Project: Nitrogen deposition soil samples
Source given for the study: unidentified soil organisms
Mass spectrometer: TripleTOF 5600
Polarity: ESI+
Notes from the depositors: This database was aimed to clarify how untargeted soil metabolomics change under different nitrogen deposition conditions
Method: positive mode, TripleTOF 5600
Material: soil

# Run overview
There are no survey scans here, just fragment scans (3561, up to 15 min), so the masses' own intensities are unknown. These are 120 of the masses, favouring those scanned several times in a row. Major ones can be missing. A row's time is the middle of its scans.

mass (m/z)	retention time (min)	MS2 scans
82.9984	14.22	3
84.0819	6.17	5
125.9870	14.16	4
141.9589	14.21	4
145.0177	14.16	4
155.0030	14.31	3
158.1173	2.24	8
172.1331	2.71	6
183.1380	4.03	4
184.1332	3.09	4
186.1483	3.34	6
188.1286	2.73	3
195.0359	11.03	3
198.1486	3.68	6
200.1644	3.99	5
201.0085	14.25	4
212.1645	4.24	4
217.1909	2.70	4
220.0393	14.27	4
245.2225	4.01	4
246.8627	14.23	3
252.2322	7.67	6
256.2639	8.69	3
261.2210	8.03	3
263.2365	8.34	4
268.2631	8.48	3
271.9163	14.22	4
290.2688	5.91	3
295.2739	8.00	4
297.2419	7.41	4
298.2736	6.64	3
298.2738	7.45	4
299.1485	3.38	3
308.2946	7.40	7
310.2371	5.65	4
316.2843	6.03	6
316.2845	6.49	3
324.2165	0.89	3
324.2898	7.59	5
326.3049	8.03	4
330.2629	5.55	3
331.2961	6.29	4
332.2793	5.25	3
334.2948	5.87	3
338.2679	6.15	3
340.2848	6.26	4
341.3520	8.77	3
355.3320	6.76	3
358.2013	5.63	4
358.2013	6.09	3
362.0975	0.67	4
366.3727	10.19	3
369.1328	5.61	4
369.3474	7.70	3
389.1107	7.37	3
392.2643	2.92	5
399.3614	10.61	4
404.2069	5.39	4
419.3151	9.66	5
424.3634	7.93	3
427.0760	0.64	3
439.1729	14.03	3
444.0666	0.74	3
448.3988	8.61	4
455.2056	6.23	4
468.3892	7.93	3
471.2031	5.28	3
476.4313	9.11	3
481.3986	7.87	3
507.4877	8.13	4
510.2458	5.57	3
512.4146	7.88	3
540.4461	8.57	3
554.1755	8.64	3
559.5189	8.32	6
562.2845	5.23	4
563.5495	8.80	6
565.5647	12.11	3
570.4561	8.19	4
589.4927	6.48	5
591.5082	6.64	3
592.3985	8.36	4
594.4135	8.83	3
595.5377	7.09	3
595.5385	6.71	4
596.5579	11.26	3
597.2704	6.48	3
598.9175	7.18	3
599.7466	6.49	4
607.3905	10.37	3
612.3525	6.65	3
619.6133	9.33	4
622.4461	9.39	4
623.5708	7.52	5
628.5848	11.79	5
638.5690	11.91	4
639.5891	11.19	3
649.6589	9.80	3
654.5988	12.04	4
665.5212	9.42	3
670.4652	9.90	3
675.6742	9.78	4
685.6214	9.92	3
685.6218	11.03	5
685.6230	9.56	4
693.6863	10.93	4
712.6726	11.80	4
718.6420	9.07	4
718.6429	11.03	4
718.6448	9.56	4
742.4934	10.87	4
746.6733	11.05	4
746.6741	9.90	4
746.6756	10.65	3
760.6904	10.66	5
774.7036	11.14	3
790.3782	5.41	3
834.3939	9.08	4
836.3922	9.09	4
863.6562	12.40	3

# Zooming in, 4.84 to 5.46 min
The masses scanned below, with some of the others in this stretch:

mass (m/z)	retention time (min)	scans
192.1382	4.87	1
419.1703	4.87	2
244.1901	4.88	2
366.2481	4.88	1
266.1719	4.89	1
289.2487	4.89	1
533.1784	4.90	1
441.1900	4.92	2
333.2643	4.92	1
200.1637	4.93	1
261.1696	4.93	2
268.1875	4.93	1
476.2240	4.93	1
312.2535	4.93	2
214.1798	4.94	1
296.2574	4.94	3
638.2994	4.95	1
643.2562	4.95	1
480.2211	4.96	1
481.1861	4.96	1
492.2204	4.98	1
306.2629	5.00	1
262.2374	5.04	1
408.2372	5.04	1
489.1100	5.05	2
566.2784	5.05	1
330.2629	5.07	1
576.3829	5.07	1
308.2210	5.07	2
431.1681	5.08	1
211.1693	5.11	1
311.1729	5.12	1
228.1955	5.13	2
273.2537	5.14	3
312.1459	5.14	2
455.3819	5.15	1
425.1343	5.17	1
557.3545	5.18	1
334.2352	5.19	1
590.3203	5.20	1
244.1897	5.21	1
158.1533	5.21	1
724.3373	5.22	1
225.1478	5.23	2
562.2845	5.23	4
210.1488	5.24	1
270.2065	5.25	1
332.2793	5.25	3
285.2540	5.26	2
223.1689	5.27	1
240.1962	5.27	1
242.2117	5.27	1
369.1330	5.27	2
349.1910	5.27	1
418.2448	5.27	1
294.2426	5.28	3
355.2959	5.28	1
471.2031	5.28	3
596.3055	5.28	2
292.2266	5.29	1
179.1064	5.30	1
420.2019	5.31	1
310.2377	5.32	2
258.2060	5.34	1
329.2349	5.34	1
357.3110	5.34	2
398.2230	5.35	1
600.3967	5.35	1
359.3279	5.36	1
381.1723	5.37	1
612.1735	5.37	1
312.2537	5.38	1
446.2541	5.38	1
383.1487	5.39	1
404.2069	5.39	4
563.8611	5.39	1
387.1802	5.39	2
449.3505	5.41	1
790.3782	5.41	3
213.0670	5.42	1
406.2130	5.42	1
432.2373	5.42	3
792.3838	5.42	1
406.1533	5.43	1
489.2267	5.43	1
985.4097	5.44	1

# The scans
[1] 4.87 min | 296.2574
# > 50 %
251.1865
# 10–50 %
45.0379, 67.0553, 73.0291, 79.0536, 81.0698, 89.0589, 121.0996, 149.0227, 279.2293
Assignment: The ion is C18H34NO2+.
Annotated peaks: 67.0553 = C5H7+; 73.0291 = C3H5O2+; 79.0536 = C6H7+; 81.0698 = C6H9+; 121.0996 = C9H13+ loss of C9H21NO2; 279.2293 = C18H31O2+ loss of NH3

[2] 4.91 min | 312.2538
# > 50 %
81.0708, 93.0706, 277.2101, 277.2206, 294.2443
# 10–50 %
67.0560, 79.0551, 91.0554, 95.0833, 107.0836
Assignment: Ion formula probably C18H34NO3+.
Annotated peaks: 67.0560 = C5H7+; 79.0551 = C6H7+; 81.0708 = C6H9+; 91.0554 = C7H7+; 93.0706 = C7H9+; 294.2443 = C18H32NO2+ loss of H2O

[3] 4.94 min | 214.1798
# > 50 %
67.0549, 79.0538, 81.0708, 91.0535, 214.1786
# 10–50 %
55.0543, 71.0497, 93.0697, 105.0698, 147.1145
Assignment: Likely formula C12H23NO2 ([M+H]+, ion C12H24NO2+).
Annotated peaks: 55.0543 = C4H7+ loss of C8H17NO2; 67.0549 = C5H7+ loss of C7H17NO2; 71.0497 = C4H7O+ loss of C8H17NO; 79.0538 = C6H7+; 81.0708 = C6H9+ loss of C6H15NO2; 91.0535 = C7H7+; 93.0697 = C7H9+; 105.0698 = C8H9+; 214.1786 = precursor
Chance of each structure for C12H23NO2 [M+H]+: methyl 11-aminoundec-9-enoate, COC(=O)CCCCCCCC=CCN: 0.23; other: 0.77

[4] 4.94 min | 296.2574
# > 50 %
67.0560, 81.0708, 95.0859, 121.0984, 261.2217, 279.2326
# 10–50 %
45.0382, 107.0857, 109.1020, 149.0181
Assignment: The ion is C18H34NO2+.
Annotated peaks: 81.0708 = C6H9+; 95.0859 = C7H11+; 107.0857 = C8H11+ loss of C10H23NO2; 109.1020 = C8H13+ loss of C10H21NO2; 261.2217 = C18H29O+ loss of H2O + NH3; 279.2326 = C18H31O2+ loss of NH3

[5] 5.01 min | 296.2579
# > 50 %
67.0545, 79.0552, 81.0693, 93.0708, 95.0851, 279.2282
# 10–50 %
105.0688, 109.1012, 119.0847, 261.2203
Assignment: The ion is C18H34NO2+.
Annotated peaks: 67.0545 = C5H7+; 79.0552 = C6H7+; 81.0693 = C6H9+; 93.0708 = C7H9+; 95.0851 = C7H11+; 105.0688 = C8H9+; 109.1012 = C8H13+ loss of C10H21NO2; 119.0847 = C9H11+; 261.2203 = C18H29O+ loss of H2O + NH3

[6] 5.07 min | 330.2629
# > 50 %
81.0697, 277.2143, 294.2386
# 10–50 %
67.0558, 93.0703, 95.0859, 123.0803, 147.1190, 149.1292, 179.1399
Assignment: The ion is C18H36NO4+.
Annotated peaks: 67.0558 = C5H7+; 81.0697 = C6H9+; 93.0703 = C7H9+; 95.0859 = C7H11+; 123.0803 = C8H11O+; 277.2143 = C18H29O2+ loss of 2 H2O + NH3

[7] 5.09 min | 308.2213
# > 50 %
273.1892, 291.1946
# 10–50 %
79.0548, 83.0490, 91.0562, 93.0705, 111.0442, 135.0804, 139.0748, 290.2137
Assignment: The ion is C18H30NO3+.
Annotated peaks: 79.0548 = C6H7+; 83.0490 = C5H7O+; 93.0705 = C7H9+; 111.0442 = C6H7O2+ loss of C12H23NO; 135.0804 = C9H11O+ loss of C9H19NO2; 139.0748 = C8H11O2+ loss of C10H19NO; 290.2137 = C18H28NO2+ loss of H2O; 291.1946 = C18H27O3+ loss of NH3

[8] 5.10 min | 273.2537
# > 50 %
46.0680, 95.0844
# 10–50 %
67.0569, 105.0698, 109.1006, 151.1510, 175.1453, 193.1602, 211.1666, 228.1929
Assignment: Unknown.

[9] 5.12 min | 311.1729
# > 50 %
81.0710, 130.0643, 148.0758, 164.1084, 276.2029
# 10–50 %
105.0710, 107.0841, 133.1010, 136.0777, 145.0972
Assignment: Likely formula C19H22N2O2 ([M+H]+, ion C19H23N2O2+). This scan alone may not settle the call.
Annotated peaks: 81.0710 = C6H9+; 105.0710 = C8H9+; 107.0841 = C8H11+; 130.0643 = C9H8N+ loss of C10H15NO2; 133.1010 = C10H13+ loss of C9H10N2O2; 145.0972 = C6H13N2O2+ loss of C13H10; 148.0758 = C9H10NO+ loss of C10H13NO; 164.1084 = C10H14NO+ loss of C9H9NO

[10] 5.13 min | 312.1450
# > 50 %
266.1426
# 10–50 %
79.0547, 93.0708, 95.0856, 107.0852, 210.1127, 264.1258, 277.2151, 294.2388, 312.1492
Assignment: By mass alone: 93.0708 C7H9+, 79.0547 C6H7+.

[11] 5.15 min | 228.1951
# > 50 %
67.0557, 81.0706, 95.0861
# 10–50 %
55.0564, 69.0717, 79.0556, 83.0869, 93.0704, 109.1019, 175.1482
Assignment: The ion is C13H26NO2+.
Annotated peaks: 67.0557 = C5H7+ loss of C8H19NO2; 79.0556 = C6H7+; 81.0706 = C6H9+ loss of C7H17NO2; 83.0869 = C6H11+ loss of C7H15NO2; 93.0704 = C7H9+; 95.0861 = C7H11+ loss of C6H15NO2; 109.1019 = C8H13+ loss of C5H13NO2; 175.1482 = C13H19+ loss of 2 H2O + NH3

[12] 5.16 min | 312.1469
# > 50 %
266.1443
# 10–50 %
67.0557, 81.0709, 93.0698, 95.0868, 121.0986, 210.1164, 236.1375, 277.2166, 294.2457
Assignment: By mass alone: 95.0868 C7H11+, 81.0709 C6H9+, 67.0557 C5H7+. Formula candidates: C15H23ClN3O2+, score 0.27.

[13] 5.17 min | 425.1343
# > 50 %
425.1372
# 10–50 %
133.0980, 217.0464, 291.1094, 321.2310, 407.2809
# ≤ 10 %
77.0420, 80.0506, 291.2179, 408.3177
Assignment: The ion is C22H26KO6+. This ion alone may not settle the call.

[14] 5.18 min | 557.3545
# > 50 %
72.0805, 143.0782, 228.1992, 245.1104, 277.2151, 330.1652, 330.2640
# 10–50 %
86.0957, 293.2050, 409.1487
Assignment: By mass alone: 86.0957 C5H12N+, 72.0805 C4H10N+.

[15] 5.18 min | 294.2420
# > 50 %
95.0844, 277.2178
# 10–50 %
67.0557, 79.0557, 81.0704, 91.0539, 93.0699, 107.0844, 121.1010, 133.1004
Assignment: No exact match. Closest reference: FA 18:4 ([M+H]+ 277.2162), shifted by +17.0265 (+H3N). That gives C18H32NO2+. The scaffold is a hypothesis.
Annotated peaks: 67.0557 = C5H7+; 79.0557 = C6H7+; 81.0704 = C6H9+; 91.0539 = C7H7+; 93.0699 = C7H9+; 95.0844 = C7H11+ loss of C11H21NO2; 107.0844 = C8H11+ loss of C10H21NO2; 121.1010 = C9H13+ loss of C9H19NO2; 133.1004 = C10H13+ loss of C8H19NO2; 277.2178 = C18H29O2+ loss of NH3

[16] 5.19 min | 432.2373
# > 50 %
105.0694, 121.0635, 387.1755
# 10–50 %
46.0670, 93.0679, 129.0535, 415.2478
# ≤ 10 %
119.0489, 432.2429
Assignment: Likely formula C24H30O6 ([M+NH4]+, ion C24H34NO6+). This scan alone may not settle the call.
Annotated peaks: 105.0694 = C8H9+; 119.0489 = C8H7O+; 121.0635 = C8H9O+; 129.0535 = C6H9O3+; 432.2429 = precursor

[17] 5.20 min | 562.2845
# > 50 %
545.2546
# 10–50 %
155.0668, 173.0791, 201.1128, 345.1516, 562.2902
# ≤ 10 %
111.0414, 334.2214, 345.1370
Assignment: Ion formula probably C26H44NO12+.
Annotated peaks: 173.0791 = C8H13O4+; 201.1128 = C10H17O4+; 334.2214 = C16H32NO6+; 345.1370 = C12H25O11+; 345.1516 = C16H25O8+; 545.2546 = C26H41O12+ loss of NH3; 562.2902 = precursor

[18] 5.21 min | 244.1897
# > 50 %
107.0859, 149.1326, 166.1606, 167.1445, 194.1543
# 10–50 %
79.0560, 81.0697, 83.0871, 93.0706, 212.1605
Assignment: Ion formula probably C13H26NO3+.
Annotated peaks: 81.0697 = C6H9+ loss of C7H17NO3; 83.0871 = C6H11+ loss of C7H15NO3; 93.0706 = C7H9+; 107.0859 = C8H11+; 149.1326 = C11H17+; 166.1606 = C11H20N+ loss of C2H6O3; 167.1445 = C11H19O+ loss of C2H7NO2; 194.1543 = C12H20NO+

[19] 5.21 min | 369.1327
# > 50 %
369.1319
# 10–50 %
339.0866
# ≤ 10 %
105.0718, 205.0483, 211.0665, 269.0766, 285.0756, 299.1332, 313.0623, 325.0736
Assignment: Ion formula probably C21H21O6+.
Annotated peaks: 205.0483 = C11H9O4+ loss of C10H12O2; 285.0756 = C16H13O5+ loss of C5H8O; 325.0736 = C18H13O6+ loss of C3H8; 339.0866 = C19H15O6+ loss of C2H6; 369.1319 = precursor

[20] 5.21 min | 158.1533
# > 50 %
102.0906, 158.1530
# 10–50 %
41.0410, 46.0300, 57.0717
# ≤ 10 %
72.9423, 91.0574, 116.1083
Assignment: Likely formula C9H19NO ([M+H]+, ion C9H20NO+). Likely class: Carboxylic acids and derivatives.
Annotated peaks: 46.0300 = CH4NO+ loss of C8H16; 102.0906 = C5H12NO+ loss of C4H8; 116.1083 = C6H14NO+ loss of C3H6; 158.1530 = precursor

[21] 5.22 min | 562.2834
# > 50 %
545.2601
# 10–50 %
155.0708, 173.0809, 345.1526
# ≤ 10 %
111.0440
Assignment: Ion formula probably C26H44NO12+.
Annotated peaks: 111.0440 = C6H7O2+; 155.0708 = C8H11O3+; 173.0809 = C8H13O4+; 345.1526 = C16H25O8+; 545.2601 = C26H41O12+ loss of NH3

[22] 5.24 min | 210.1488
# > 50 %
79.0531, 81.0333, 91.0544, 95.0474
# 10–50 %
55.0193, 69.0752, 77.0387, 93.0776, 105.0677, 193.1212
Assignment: The ion is C12H20NO2+.
Annotated peaks: 55.0193 = C3H3O+ loss of C9H17NO; 77.0387 = C6H5+ loss of C6H15NO2; 79.0531 = C6H7+ loss of C6H13NO2; 81.0333 = C5H5O+ loss of C7H15NO; 91.0544 = C7H7+ loss of C5H13NO2; 95.0474 = C6H7O+ loss of C6H13NO; 193.1212 = C12H17O2+ loss of NH3

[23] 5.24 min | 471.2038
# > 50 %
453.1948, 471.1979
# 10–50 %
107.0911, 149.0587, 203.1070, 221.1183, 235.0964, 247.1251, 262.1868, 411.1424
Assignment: Ion formula probably C26H31O8+. This scan alone may not settle the call.
Annotated peaks: 149.0587 = C9H9O2+; 203.1070 = C13H15O2+; 221.1183 = C13H17O3+; 235.0964 = C13H15O4+; 411.1424 = C23H23O7+ loss of C3H8O; 453.1948 = C26H29O7+ loss of H2O; 471.1979 = precursor

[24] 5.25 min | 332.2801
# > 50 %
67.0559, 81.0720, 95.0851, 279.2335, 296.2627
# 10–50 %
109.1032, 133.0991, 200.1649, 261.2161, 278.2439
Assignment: Ion formula probably C18H38NO4+. This scan alone may not settle the call.

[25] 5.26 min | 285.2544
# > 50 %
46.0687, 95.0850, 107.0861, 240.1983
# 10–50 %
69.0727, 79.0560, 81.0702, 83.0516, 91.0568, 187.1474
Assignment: Mass differences fit C2H7N to 240.1983. By mass alone: 107.0861 C8H11+, 81.0702 C6H9+.

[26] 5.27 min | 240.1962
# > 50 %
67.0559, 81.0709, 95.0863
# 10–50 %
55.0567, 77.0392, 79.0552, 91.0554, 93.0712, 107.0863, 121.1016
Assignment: The ion is C14H26NO2+.
Annotated peaks: 67.0559 = C5H7+ loss of C9H19NO2; 77.0392 = C6H5+; 79.0552 = C6H7+ loss of C8H19NO2; 81.0709 = C6H9+ loss of C8H17NO2; 91.0554 = C7H7+; 93.0712 = C7H9+ loss of C7H17NO2; 95.0863 = C7H11+ loss of C7H15NO2; 107.0863 = C8H11+ loss of C6H15NO2; 121.1016 = C9H13+ loss of C5H13NO2

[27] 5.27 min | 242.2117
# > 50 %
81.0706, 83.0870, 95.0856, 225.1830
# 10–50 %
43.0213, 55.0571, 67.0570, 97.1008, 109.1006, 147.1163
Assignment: The ion is C14H28NO2+.
Annotated peaks: 81.0706 = C6H9+ loss of C8H19NO2; 83.0870 = C6H11+ loss of C8H17NO2; 95.0856 = C7H11+ loss of C7H17NO2; 97.1008 = C7H13+ loss of C7H15NO2; 109.1006 = C8H13+ loss of C6H15NO2; 147.1163 = C11H15+; 225.1830 = C14H25O2+ loss of NH3

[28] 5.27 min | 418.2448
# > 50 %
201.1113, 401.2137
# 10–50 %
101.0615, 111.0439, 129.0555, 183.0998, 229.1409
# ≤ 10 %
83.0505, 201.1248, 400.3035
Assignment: The ion is C20H36NO8+.
Annotated peaks: 83.0505 = C5H7O+; 111.0439 = C6H7O2+; 129.0555 = C6H9O3+; 183.0998 = C10H15O3+; 201.1113 = C10H17O4+; 401.2137 = C20H33O8+ loss of NH3

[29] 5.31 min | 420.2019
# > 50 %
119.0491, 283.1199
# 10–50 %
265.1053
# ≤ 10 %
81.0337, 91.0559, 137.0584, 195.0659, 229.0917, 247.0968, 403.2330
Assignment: The ion is C22H30NO7+.
Annotated peaks: 81.0337 = C5H5O+; 91.0559 = C7H7+; 119.0491 = C8H7O+; 137.0584 = C8H9O2+; 195.0659 = C10H11O4+; 247.0968 = C14H15O4+ loss of C8H15NO3; 265.1053 = C14H17O5+ loss of C8H13NO2

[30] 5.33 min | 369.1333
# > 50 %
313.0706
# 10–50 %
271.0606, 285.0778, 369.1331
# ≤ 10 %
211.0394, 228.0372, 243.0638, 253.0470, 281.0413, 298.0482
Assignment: Likely formula C21H20O6 ([M+H]+, ion C21H21O6+).
Annotated peaks: 211.0394 = C13H7O3+ loss of C8H14O3; 243.0638 = C14H11O4+ loss of C7H10O2; 253.0470 = C15H9O4+ loss of C6H12O2; 271.0606 = C15H11O5+ loss of C6H10O; 285.0778 = C16H13O5+ loss of C5H8O; 313.0706 = C17H13O6+ loss of C4H8; 369.1331 = precursor
Chance of each structure for C21H20O6 [M+H]+: Glycycoumarin, COc1c(CC=C(C)C)c(O)cc2oc(=O)c(-c3ccc(O)cc3O)cc12: 0.29; Glicoricone, COc1c(CC=C(C)C)c(O)cc(O)c1-c1coc2cc(O)ccc2c1=O: 0.08; 7-O-Methylluteone, COc1cc2occ(-c3ccc(O)cc3O)c(=O)c2c(O)c1CC=C(C)C: 0.06; COc1cc(O)c(CC=C(C)C)c(O)c1-c1coc2cc(O)ccc2c1=O (in silico): 0.05; COc1cc(-c2coc3c(CC=C(C)C)c(O)ccc3c2=O)c(O)cc1O (in silico): 0.04; other: 0.48

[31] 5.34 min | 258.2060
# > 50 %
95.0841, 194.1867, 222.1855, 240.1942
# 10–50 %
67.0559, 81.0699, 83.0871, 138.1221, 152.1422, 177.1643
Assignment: The ion is C14H28NO3+.
Annotated peaks: 67.0559 = C5H7+ loss of C9H21NO3; 81.0699 = C6H9+ loss of C8H19NO3; 83.0871 = C6H11+ loss of C8H17NO3; 95.0841 = C7H11+ loss of C7H17NO3; 152.1422 = C10H18N+ loss of C4H10O3; 177.1643 = C13H21+; 222.1855 = C14H24NO+ loss of 2 H2O; 240.1942 = C14H26NO2+ loss of H2O

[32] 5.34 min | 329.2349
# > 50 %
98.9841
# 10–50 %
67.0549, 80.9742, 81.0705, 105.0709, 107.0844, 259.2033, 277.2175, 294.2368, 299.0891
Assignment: By mass alone: 81.0705 C6H9+, 67.0549 C5H7+.

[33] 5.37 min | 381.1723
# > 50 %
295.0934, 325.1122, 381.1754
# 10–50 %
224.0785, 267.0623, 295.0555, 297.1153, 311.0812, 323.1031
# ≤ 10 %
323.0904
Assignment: Mass differences fit C4H8 to 325.1122.

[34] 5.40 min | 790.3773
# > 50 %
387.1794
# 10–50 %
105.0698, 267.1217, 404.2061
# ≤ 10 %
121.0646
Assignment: Likely formula C22H26O6 ([2M+NH4]+, ion C44H56NO12+). This ion alone may not settle the call.
Annotated peaks: 105.0698 = C8H9+; 121.0646 = C8H9O+; 267.1217 = C14H19O5+; 387.1794 = C22H27O6+; 404.2061 = C22H30NO6+

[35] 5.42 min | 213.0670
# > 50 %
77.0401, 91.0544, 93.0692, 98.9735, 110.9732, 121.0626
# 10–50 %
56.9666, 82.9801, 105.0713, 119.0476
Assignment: No annotation.

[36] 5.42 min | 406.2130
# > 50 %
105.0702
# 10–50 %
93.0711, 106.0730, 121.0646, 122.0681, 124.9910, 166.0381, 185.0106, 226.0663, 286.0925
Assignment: Likely formula C22H26O6 ([M+NH4]+, ion C22H30NO6+). The selected precursor is its M+2 isotope peak.

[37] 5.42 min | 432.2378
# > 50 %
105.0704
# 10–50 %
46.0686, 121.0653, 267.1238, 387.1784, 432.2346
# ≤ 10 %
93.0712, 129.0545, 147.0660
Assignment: Ion formula probably C24H34NO6+.
Annotated peaks: 93.0712 = C7H9+; 105.0704 = C8H9+; 121.0653 = C8H9O+; 129.0545 = C6H9O3+; 147.0660 = C6H11O4+; 267.1238 = C14H19O5+ loss of C10H15NO; 387.1784 = C22H27O6+ loss of C2H7N; 432.2346 = precursor

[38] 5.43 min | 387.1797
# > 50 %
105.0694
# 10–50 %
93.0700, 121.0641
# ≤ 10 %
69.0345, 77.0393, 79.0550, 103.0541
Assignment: Comes out with scan 34, and together they fit one molecule, C22H26O6, as [2M+NH4]+ there and [M+H]+ here. So this ion is probably C22H27O6+.
Annotated peaks: 69.0345 = C4H5O+; 77.0393 = C6H5+; 79.0550 = C6H7+; 93.0700 = C7H9+; 103.0541 = C8H7+; 105.0694 = C8H9+; 121.0641 = C8H9O+
Chance of each structure for C22H26O6 [M+H]+: Cc1ccc(C2OC3COC(c4ccc(C)cc4)OC3C(C(O)CO)O2)cc1: 0.51; Cc1ccc(C2OCC(C3OC(c4ccc(C)cc4)OC3C(O)CO)O2)cc1: 0.05; Cc1ccc(C2OCC(C(O)C(O)C3COC(c4ccc(C)cc4)O3)O2)cc1: 0.04; other: 0.40

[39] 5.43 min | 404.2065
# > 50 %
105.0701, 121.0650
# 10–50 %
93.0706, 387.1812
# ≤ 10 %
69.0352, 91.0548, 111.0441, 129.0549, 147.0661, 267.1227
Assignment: Appears at about the same time as scan 34, and the two masses fit one molecule, C22H26O6, as [2M+NH4]+ there and [M+NH4]+ here. So this ion is probably C22H30NO6+.
Annotated peaks: 69.0352 = C4H5O+; 91.0548 = C7H7+; 93.0706 = C7H9+; 105.0701 = C8H9+; 111.0441 = C6H7O2+; 121.0650 = C8H9O+; 129.0549 = C6H9O3+; 147.0661 = C6H11O4+; 267.1227 = C14H19O5+ loss of C8H11NO; 387.1812 = C22H27O6+ loss of NH3

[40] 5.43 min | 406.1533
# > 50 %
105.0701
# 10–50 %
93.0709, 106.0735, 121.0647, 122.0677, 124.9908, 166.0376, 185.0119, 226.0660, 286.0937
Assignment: By mass alone: 105.0701 C8H9+, 93.0709 C7H9+.

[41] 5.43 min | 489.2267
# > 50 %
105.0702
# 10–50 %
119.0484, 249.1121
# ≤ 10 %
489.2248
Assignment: By mass alone: 105.0702 C8H9+. Formula candidates: C30H33O6+, score 0.41.

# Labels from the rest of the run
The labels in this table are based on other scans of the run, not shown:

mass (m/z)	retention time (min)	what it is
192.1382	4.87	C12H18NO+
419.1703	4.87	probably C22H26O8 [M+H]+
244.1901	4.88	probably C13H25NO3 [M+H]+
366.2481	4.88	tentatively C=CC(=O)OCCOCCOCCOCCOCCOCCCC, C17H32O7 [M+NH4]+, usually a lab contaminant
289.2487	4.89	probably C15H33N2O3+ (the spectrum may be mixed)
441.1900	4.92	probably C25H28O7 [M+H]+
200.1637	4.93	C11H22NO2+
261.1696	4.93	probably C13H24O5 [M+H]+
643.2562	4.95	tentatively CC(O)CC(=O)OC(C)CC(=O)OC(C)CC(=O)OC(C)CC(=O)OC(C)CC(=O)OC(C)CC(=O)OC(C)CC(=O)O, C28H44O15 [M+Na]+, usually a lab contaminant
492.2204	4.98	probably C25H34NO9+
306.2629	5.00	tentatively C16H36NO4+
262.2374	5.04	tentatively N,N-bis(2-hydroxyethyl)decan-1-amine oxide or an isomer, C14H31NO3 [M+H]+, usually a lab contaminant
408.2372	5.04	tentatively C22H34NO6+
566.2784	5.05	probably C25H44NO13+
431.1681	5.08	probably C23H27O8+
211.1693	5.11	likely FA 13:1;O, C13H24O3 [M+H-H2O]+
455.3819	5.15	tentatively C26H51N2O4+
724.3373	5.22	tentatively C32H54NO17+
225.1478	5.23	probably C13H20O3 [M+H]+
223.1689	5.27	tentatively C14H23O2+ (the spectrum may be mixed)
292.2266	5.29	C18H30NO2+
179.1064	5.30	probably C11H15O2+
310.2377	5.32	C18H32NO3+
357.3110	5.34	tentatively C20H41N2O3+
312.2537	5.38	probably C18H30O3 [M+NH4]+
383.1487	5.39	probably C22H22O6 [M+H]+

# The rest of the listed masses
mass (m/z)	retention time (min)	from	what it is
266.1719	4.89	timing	probably [M+Na]+ of the molecule that gives 244.1901 (C13H25NO3)
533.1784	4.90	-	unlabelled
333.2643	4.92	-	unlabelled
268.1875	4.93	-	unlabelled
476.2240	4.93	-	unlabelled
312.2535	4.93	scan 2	tentatively C18H34NO3+
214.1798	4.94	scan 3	probably C12H23NO2 [M+H]+
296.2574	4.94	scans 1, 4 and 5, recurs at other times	C18H34NO2+ (perhaps background, or a peak's tail)
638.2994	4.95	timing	probably [M+NH4]+ of the molecule that gives 643.2562 (C28H44O15), usually a lab contaminant
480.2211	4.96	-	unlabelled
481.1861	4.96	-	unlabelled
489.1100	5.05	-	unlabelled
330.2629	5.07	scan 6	C18H36NO4+
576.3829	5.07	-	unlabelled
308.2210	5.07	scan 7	C18H30NO3+
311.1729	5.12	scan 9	probably C19H22N2O2 [M+H]+
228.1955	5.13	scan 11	C13H26NO2+
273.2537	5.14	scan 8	unlabelled
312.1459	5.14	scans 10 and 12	unlabelled
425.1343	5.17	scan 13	probably C22H26KO6+
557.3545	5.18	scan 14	unlabelled
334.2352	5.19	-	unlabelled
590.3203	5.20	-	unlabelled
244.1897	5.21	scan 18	tentatively C13H26NO3+
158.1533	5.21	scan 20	probably C9H19NO [M+H]+
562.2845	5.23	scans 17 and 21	tentatively C26H44NO12+
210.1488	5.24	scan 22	C12H20NO2+
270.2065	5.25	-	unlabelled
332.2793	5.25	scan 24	tentatively C18H38NO4+
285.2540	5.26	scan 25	unlabelled
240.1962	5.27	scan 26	C14H26NO2+
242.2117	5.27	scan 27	C14H28NO2+
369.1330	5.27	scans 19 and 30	probably C21H20O6 [M+H]+
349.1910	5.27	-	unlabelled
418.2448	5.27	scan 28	C20H36NO8+
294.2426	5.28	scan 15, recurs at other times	C18H32NO2+ (perhaps background, or a peak's tail)
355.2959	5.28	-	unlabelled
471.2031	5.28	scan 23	tentatively C26H31O8+
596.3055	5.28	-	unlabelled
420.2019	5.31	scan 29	C22H30NO7+
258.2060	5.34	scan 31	C14H28NO3+
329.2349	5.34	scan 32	unlabelled
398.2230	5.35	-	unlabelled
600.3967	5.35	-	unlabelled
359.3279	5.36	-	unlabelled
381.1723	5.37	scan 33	unlabelled
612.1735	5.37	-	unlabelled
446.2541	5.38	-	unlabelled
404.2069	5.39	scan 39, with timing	probably [M+NH4]+ of the molecule that gives 387.1802 (C22H26O6)
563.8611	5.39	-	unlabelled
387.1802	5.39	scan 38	probably C22H26O6 [M+H]+
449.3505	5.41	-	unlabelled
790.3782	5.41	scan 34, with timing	probably [2M+NH4]+ of the molecule that gives 387.1802 (C22H26O6)
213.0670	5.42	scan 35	unlabelled
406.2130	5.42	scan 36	perhaps an isotope peak of C22H30NO6+
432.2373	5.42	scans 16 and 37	probably C24H30O6 [M+NH4]+
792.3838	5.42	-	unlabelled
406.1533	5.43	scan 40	unlabelled
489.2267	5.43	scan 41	unlabelled
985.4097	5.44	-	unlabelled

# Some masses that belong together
- At 4.88 min, 2 masses probably come from one molecule, C13H25NO3: 244.1901 [M+H]+ and 266.1719 [M+Na]+.
- At 4.95 min, 2 masses probably come from one molecule, tentatively CC(O)CC(=O)OC(C)CC(=O)OC(C)CC(=O)OC(C)CC(=O)OC(C)CC(=O)OC(C)CC(=O)OC(C)CC(=O)O (C28H44O15), usually a lab contaminant: 643.2562 [M+Na]+ and 638.2994 [M+NH4]+.
- At 5.39 min, 3 masses probably come from one molecule, C22H26O6: 387.1802 [M+H]+, 404.2069 [M+NH4]+ and 790.3782 [2M+NH4]+.